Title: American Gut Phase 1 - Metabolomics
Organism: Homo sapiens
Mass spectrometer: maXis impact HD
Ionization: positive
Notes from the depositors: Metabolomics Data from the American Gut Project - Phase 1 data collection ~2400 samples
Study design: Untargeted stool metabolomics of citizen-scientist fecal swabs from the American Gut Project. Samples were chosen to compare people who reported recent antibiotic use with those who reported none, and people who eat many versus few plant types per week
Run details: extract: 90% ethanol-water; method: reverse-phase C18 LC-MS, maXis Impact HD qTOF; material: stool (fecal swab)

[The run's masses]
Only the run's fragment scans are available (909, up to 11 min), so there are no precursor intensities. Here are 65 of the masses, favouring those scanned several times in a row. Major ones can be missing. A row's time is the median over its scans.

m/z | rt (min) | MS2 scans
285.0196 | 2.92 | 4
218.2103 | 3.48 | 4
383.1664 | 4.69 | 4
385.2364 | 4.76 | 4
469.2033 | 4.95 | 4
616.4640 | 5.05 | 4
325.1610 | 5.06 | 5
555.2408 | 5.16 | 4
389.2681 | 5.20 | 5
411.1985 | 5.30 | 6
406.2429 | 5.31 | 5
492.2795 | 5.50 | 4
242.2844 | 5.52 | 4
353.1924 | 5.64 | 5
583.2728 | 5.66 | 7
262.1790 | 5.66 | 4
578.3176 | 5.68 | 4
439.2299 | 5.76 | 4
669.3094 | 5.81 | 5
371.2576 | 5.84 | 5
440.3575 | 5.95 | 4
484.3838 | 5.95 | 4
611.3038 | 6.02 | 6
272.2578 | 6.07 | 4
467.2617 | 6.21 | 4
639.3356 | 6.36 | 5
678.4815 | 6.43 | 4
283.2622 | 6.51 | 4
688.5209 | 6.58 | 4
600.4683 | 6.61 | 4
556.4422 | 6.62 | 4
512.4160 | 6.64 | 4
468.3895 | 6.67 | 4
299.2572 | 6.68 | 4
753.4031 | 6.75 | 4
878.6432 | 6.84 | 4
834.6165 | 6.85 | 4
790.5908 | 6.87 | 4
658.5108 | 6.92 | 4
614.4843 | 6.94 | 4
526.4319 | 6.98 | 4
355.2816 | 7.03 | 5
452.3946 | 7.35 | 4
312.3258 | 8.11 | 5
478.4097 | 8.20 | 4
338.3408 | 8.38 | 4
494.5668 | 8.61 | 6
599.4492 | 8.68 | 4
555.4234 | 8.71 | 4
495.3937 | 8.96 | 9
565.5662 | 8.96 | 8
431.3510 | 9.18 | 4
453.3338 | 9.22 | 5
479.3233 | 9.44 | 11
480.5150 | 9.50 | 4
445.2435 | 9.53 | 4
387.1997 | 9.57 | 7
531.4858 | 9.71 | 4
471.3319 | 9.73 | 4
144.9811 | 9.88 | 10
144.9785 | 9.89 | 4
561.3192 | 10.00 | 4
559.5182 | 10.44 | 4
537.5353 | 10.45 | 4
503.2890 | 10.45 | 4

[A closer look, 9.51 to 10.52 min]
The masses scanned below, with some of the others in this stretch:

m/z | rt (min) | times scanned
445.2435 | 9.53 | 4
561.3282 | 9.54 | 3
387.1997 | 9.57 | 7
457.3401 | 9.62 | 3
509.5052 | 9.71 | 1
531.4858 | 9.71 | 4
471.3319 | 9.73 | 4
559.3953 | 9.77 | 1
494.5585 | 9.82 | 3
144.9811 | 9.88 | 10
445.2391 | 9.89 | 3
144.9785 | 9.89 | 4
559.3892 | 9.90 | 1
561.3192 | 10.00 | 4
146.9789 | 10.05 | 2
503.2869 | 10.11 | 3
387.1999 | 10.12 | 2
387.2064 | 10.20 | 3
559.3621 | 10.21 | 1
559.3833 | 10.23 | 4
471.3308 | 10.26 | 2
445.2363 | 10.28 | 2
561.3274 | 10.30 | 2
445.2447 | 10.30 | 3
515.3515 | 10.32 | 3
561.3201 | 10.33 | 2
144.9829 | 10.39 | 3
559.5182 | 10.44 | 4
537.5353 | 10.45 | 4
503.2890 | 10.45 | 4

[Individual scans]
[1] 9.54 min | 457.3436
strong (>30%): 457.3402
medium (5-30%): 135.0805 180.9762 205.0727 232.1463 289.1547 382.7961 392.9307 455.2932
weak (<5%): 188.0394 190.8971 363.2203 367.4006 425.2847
Tentative composition C28H45N2O3+. A better scan would help confirm this.

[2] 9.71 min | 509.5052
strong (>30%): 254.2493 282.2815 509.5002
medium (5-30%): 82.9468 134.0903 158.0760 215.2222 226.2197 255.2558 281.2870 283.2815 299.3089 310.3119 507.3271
Tentative composition C32H65N2O2+. A better scan would help confirm this.

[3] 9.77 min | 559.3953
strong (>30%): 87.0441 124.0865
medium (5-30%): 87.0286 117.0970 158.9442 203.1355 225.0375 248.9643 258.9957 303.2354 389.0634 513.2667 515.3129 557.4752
Low-mass fragments fit 124.0865 C6H10N3+, 87.0441 C4H7O2+. Formula: undetermined. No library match.

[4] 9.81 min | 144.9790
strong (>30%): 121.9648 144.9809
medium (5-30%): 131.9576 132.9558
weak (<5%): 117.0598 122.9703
Likely inorganic or metal-containing ion. A better scan would help confirm this. Estimated probability 0.58.

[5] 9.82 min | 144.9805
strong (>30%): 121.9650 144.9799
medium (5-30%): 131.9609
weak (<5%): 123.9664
Likely inorganic or metal-containing ion. Estimated probability 0.80.

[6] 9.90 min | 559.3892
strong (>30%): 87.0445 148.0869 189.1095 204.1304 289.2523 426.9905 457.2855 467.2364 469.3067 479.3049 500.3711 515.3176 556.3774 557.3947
Low-mass fragments fit 87.0445 C4H7O2+. Formula: undetermined. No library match.

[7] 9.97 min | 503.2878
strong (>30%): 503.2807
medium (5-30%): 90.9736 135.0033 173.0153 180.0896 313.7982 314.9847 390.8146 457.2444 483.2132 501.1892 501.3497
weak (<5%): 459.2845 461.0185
Precursor loses C2H6O to 457.2444. Formula: undetermined. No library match.

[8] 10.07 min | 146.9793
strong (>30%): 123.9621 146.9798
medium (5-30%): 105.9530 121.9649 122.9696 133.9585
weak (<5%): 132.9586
Likely inorganic or metal-containing ion. Estimated probability 0.80.

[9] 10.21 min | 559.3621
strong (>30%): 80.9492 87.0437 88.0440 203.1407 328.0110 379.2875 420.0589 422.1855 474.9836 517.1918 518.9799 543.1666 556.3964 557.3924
Tentative composition C33H51O7+.

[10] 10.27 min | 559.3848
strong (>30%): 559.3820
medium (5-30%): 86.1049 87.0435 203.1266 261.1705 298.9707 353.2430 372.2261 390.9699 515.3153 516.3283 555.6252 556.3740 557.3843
Low-mass fragments fit 87.0435 C4H7O2+. Formula: undetermined. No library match.

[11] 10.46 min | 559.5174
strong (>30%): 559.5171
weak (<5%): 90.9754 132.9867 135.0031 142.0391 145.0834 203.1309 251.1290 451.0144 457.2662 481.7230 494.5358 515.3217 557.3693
Tentative composition C34H68N2NaO2+. Another ion of the same compound would help confirm this.

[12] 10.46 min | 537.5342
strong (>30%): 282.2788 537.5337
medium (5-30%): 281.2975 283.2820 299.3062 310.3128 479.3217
Likely formula C34H68N2O2 ([M+H]+, ion C34H69N2O2+). A better scan would help confirm this. Estimated probability 0.93.
Fragment ions:
- 282.2788 = C18H36NO+
- 299.3062 = C18H39N2O+
- 537.5337 = C34H69N2O2+ (precursor)
Structure candidates for C34H68N2O2 [M+H]+, most likely first:
- N-[2-(hexadecanoylamino)ethyl]hexadecanamide, CCCCCCCCCCCCCCCC(=O)NCCNC(=O)CCCCCCCCCCCCCCC (0.45)
- something else (0.55)

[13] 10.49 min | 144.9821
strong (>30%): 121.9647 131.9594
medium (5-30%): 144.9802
Tentative composition C5H2N2NaS+. A better scan would help confirm this. Some main peaks are unassigned, so the spectrum may be mixed.

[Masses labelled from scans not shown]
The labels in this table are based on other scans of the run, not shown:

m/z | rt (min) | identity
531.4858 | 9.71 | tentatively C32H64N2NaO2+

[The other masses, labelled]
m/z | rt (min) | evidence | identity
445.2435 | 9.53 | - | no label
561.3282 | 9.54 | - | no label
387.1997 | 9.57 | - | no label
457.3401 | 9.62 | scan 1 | tentatively C28H45N2O3+
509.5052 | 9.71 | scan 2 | tentatively C32H65N2O2+
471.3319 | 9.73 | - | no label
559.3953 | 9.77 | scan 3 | no label
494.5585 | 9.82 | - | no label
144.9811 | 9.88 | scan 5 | probably an inorganic or metal-containing ion
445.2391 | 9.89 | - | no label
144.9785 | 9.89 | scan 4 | probably an inorganic or metal-containing ion
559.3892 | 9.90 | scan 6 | no label
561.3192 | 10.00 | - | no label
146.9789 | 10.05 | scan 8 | probably an inorganic or metal-containing ion
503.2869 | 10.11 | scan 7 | no label
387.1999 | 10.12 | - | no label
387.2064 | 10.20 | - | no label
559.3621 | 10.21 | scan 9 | tentatively C33H51O7+
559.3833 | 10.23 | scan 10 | no label
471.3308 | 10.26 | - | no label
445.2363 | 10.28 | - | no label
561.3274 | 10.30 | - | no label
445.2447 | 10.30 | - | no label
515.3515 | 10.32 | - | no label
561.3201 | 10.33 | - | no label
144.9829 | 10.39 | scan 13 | tentatively C5H2N2NaS+ (the spectrum may be mixed)
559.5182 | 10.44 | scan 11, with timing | probably [M+Na]+ of the molecule that gives 537.5353 (C34H68N2O2)
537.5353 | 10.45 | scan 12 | probably C34H68N2O2 [M+H]+
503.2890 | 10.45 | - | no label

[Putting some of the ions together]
- At 10.45 min, 2 masses probably come from one molecule, C34H68N2O2: 537.5353 [M+H]+ and 559.5182 [M+Na]+.